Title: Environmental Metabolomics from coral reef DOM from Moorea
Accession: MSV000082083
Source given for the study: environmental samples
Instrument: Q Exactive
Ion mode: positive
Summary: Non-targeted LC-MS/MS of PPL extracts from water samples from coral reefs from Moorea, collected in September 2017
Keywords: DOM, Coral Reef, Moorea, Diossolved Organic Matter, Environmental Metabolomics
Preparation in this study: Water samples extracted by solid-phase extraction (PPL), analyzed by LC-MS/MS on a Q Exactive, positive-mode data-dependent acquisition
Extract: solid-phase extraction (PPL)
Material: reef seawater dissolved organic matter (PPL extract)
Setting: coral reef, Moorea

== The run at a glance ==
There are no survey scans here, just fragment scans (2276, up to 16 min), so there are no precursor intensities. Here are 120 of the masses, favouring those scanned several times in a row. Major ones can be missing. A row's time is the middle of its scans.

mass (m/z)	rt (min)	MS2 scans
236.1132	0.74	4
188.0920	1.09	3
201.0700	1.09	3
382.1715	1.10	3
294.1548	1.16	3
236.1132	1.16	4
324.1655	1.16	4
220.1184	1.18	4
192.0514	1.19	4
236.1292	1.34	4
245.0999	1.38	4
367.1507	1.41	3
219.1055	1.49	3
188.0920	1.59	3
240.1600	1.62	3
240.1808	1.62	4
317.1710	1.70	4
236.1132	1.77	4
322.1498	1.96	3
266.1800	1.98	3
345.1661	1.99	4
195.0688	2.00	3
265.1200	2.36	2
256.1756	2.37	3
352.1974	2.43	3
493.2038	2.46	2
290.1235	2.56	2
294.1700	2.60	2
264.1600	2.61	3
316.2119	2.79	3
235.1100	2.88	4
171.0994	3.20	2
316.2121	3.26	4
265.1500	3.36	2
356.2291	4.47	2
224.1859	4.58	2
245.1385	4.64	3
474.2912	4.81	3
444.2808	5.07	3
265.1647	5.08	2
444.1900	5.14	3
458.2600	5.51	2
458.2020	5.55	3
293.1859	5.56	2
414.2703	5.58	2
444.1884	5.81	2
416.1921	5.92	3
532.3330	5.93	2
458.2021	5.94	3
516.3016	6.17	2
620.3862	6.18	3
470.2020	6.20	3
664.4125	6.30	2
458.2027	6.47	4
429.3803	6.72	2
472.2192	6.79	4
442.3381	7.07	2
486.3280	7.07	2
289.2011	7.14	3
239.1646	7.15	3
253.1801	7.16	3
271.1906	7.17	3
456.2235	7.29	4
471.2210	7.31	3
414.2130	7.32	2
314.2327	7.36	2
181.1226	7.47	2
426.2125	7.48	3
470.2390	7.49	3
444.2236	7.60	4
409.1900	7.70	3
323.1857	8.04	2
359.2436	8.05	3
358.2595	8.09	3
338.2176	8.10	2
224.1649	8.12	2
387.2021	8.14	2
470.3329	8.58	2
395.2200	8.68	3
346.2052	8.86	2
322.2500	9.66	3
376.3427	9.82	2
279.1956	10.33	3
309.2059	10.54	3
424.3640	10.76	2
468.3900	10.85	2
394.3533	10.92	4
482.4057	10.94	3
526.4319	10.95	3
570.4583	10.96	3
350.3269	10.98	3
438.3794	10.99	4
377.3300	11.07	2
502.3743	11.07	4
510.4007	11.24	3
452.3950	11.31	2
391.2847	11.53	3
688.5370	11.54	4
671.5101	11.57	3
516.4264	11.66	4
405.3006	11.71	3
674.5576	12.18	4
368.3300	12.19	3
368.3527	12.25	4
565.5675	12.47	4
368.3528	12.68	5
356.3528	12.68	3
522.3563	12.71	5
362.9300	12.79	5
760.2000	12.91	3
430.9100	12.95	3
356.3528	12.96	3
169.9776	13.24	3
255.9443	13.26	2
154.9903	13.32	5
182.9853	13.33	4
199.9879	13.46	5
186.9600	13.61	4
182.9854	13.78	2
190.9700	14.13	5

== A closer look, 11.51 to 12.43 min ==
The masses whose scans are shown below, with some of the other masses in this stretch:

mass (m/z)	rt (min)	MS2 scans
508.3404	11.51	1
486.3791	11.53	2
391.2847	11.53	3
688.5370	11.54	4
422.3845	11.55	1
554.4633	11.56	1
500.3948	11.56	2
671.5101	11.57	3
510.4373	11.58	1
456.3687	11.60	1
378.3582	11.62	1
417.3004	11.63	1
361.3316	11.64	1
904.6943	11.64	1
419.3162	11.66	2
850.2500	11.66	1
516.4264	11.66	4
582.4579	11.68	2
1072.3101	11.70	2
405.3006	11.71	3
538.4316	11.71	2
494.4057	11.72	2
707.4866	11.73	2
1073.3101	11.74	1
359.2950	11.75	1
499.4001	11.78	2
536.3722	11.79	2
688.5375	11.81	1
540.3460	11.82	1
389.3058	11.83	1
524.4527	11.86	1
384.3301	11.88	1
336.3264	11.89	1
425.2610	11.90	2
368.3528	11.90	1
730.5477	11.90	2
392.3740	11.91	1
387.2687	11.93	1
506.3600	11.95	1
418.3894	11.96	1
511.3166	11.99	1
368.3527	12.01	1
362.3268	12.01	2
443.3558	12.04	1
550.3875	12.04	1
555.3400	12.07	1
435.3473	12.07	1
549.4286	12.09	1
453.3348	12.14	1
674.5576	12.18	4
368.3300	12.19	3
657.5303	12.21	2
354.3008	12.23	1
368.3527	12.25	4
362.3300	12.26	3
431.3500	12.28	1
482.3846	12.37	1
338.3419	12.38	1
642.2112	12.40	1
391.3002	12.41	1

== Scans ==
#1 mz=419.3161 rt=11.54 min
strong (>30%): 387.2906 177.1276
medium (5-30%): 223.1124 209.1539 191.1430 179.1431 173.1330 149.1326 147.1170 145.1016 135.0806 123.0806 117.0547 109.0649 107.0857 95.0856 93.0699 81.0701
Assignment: The ion is C26H43O4+.

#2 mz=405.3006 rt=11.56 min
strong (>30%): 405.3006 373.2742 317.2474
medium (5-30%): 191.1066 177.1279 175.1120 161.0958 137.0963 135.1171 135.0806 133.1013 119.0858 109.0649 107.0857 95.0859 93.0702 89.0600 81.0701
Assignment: Peaks explained: 373.2742 C24H37O3+, 317.2474 C21H33O2+, 177.1279 C12H17O+, 135.1171 C10H15+, 135.0806 C9H11O+, 107.0857 C8H11+. The ion is C25H41O4+.

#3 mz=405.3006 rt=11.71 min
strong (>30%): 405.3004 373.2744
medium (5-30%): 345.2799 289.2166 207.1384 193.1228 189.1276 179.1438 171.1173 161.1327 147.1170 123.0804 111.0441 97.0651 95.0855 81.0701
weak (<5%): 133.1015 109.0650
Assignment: The ion is C25H41O4+.

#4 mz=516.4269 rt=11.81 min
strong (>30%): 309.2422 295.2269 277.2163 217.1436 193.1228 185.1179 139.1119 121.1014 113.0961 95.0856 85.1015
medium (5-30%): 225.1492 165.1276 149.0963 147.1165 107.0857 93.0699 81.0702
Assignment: Tentative composition C29H58NO6+. Another ion of the same compound would help confirm this.

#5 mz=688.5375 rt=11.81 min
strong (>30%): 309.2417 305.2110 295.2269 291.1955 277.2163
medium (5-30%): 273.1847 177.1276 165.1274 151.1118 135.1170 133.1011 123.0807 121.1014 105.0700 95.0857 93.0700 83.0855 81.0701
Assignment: Low-mass fragments fit 165.1274 C11H17O+, 133.1011 C10H13+, 123.0807 C8H11O+, 121.1014 C9H13+, 95.0857 C7H11+.

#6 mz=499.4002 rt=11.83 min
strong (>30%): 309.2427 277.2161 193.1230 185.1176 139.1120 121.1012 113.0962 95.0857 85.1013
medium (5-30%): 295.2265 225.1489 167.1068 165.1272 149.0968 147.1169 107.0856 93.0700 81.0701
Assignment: Low-mass fragments fit 139.1120 C9H15O+, 121.1012 C9H13+, 113.0962 C7H13O+, 95.0857 C7H11+, 85.1013 C6H13+. Formula candidates: C29H55O6+ 0.91. Top candidate: [M+H]+ of C29H54O6.

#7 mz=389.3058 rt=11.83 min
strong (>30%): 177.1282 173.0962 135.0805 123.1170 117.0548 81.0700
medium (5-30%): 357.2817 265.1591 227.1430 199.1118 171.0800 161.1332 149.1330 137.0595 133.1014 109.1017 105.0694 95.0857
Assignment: Tentative composition C25H41O3+.

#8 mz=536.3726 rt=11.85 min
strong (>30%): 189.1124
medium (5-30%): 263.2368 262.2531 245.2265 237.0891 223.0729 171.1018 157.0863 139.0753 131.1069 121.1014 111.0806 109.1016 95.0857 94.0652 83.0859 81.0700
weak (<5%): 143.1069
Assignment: Low-mass fragments fit 157.0863 C8H13O3+, 111.0806 C7H11O+, 95.0857 C7H11+, 83.0859 C6H11+, 81.0700 C6H9+. Formula candidates: C27H55NO7P+ 0.49.

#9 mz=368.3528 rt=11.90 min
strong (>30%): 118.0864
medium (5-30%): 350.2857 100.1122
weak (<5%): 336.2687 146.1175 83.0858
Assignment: Peaks explained: 146.1175 C7H16NO2+, 118.0864 C5H12NO2+, 100.1122 C6H14N+. Tentative composition C23H46NO2+.

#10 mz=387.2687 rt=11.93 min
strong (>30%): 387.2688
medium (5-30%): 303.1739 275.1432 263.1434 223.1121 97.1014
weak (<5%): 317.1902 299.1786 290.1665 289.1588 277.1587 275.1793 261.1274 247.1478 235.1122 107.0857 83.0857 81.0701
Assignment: Peaks explained: 275.1432 C20H19O+, 223.1121 C16H15O+, 97.1014 C7H13+. Formula only (level 4): ion C28H35O+; adduct uncertain.

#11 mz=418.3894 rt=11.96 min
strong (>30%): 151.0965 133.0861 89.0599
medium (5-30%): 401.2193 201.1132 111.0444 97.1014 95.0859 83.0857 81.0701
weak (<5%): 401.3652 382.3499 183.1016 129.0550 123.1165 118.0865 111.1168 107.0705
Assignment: Fragments: 151.0965 C6H15O4+, 97.1014 C7H13+. C24H52NO4+; most likely C24H48O4 as [M+NH4]+. No structure assigned. Likely class: Organooxygen compounds.
Ranked candidates for C24H48O4 [M+NH4]+:
- 44% 2-[2-[2-[(Z)-octadec-9-enoxy]ethoxy]ethoxy]ethanol, CCCCCCCCC=CCCCCCCCCOCCOCCOCCO
- 56% not listed

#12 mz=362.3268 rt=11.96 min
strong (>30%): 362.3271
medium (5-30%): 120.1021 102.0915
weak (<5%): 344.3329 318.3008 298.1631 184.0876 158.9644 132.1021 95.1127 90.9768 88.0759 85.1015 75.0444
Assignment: C20H44NO4+; most likely C20H44NO4 as [M]+. No structure assigned. Likely class: Organonitrogen compounds.
Ranked candidates for C20H44NO4 [M]+:
- 20% CCCCCCCCCCCCOCC(O)C[N+](C)(CCO)CCO
- 80% not listed

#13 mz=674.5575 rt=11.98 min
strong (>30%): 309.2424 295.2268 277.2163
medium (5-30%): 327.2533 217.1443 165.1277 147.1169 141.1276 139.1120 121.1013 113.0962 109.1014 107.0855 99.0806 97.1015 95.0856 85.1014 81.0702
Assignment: The ion is C38H76NO8+.

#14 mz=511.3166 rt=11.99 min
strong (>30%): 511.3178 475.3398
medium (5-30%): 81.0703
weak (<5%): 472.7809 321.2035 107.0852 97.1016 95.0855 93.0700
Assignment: Neutral losses: HCl to 475.3398. Low-mass fragments fit 81.0703 C6H9+.

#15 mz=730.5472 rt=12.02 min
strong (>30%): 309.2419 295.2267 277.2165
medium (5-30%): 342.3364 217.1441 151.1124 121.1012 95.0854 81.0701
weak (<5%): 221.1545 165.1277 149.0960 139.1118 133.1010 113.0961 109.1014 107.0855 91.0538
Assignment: Tentative composition C40H76NO10+. This spectrum alone may not be enough to confirm it.

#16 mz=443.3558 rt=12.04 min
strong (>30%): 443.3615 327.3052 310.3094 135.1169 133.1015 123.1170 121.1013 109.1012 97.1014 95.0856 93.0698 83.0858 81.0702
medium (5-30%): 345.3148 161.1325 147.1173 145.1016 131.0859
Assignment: Low-mass fragments fit 123.1170 C9H15+, 109.1012 C8H13+, 95.0856 C7H11+, 83.0858 C6H11+, 81.0702 C6H9+. Formula candidates: C26H51O3S+ 0.64.

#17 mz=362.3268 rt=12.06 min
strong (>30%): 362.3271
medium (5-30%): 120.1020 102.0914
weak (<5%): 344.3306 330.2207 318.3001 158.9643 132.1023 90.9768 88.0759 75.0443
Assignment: Fragments: 120.1020 C5H14NO2+, 102.0914 C5H12NO+, 88.0759 C4H10NO+. C20H44NO4+; most likely C20H44NO4 as [M]+. No structure assigned. Likely class: Organonitrogen compounds.
Ranked candidates for C20H44NO4 [M]+:
- 21% CCCCCCCCCCCCOCC(O)C[N+](C)(CCO)CCO
- 79% not listed

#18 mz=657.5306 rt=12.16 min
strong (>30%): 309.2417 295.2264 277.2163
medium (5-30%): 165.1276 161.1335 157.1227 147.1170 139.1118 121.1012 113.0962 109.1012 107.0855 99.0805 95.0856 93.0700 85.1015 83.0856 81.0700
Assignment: Tentative composition C38H73O8+.

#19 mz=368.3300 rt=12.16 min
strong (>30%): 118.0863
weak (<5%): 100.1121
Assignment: Tentative composition C24H43NNa+. Another ion of the same compound would help confirm this.

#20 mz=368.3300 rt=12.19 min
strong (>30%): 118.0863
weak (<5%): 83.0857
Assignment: Tentative composition C24H43NNa+. Another ion of the same compound would help confirm this.

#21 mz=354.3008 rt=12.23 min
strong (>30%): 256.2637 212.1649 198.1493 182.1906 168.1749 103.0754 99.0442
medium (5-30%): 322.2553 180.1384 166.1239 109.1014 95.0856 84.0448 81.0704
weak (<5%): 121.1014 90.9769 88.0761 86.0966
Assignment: Peaks explained: 256.2637 C16H34NO+, 212.1649 C12H22NO2+, 198.1493 C11H20NO2+, 168.1749 C11H22N+, 103.0754 C5H11O2+, 99.0442 C5H7O2+. The ion is C21H40NO3+.

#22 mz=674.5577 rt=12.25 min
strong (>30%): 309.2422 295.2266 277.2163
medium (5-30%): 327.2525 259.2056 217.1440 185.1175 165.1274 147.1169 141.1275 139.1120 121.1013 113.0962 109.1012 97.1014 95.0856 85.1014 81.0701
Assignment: The ion is C38H76NO8+.

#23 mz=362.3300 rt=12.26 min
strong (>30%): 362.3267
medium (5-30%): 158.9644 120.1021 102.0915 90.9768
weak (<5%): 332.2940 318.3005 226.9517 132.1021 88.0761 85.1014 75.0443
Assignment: Low-mass fragments fit 132.1021 C6H14NO2+, 120.1021 C5H14NO2+, 102.0915 C5H12NO+, 88.0761 C4H10NO+, 75.0443 C3H7O2+.

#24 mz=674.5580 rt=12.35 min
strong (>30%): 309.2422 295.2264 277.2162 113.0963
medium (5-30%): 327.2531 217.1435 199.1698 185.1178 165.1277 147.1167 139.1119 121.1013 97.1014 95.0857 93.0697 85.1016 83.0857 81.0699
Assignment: Fragments: 309.2422 C19H33O3+, 295.2264 C18H31O3+, 277.2162 C18H29O2+. The ion is C38H76NO8+.

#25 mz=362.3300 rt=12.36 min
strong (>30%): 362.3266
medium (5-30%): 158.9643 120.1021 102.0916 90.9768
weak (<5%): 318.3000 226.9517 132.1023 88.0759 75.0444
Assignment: Low-mass fragments fit 132.1023 C6H14NO2+, 120.1021 C5H14NO2+, 102.0916 C5H12NO+, 88.0759 C4H10NO+, 75.0444 C3H7O2+.

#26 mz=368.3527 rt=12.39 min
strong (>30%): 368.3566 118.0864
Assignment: Low-mass fragments fit 118.0864 C5H12NO2+. Formula candidates: C23H46NO2+ 0.87. Top candidate: [M+H]+ of C23H45NO2.

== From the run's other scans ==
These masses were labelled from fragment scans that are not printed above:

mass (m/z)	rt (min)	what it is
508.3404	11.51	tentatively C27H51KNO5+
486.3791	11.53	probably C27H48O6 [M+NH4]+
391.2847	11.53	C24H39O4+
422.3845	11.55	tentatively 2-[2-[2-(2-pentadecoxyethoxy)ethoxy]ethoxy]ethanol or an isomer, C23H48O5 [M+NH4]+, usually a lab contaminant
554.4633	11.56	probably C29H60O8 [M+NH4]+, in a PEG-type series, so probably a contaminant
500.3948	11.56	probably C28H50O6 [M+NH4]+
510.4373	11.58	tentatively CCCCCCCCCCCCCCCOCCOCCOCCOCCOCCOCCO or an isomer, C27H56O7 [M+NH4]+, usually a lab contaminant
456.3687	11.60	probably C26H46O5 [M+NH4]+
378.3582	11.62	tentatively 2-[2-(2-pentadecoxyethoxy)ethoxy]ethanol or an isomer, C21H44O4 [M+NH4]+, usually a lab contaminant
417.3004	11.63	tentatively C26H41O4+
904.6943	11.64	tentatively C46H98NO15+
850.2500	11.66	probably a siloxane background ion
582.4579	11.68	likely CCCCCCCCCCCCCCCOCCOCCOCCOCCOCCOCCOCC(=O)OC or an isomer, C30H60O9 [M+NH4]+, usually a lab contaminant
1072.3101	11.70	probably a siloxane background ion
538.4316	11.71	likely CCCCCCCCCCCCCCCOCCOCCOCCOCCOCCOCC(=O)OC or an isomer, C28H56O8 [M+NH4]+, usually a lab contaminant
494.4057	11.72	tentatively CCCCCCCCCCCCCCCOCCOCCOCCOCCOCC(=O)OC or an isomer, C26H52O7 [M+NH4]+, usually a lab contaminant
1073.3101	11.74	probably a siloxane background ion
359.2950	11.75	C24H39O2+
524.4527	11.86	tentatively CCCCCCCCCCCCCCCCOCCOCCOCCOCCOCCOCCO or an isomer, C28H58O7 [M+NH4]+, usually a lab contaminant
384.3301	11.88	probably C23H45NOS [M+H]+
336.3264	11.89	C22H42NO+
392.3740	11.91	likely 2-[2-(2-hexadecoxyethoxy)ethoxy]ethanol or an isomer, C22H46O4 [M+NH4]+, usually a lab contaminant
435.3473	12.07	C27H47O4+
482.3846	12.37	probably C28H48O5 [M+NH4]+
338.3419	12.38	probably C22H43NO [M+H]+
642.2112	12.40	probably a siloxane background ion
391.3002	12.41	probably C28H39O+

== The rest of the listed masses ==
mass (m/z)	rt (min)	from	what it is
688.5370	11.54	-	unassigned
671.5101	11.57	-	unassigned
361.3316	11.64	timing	probably [M+H]+ of the molecule that gives 378.3582 (tentatively 2-[2-(2-pentadecoxyethoxy)ethoxy]ethanol or an isomer), usually a lab contaminant
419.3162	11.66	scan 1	C26H43O4+
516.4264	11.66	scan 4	tentatively C29H58NO6+
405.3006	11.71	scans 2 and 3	C25H41O4+
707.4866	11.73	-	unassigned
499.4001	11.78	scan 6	unassigned
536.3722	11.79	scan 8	unassigned
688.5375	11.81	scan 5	unassigned
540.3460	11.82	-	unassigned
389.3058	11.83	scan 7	tentatively C25H41O3+
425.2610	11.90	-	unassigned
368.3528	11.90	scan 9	tentatively C23H46NO2+
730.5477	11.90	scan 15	tentatively C40H76NO10+
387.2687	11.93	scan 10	C28H35O+
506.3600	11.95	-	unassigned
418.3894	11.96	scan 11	probably C24H48O4 [M+NH4]+
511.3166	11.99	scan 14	unassigned
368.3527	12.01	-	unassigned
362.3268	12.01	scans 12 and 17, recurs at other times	probably C20H44NO4 [M]+ (perhaps background, or a peak's tail)
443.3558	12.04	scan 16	unassigned
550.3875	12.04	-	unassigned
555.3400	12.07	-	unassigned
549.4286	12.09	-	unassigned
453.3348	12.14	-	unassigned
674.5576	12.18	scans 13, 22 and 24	C38H76NO8+
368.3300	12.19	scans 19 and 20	tentatively C24H43NNa+
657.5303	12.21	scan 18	tentatively C38H73O8+
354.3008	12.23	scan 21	C21H40NO3+
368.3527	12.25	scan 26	unassigned
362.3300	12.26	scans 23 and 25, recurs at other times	unassigned (perhaps background, or a peak's tail)
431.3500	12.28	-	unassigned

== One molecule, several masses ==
- At 11.62 min, 2 masses probably come from one molecule, tentatively 2-[2-(2-pentadecoxyethoxy)ethoxy]ethanol or an isomer (C21H44O4), usually a lab contaminant: 378.3582 [M+NH4]+ and 361.3316 [M+H]+.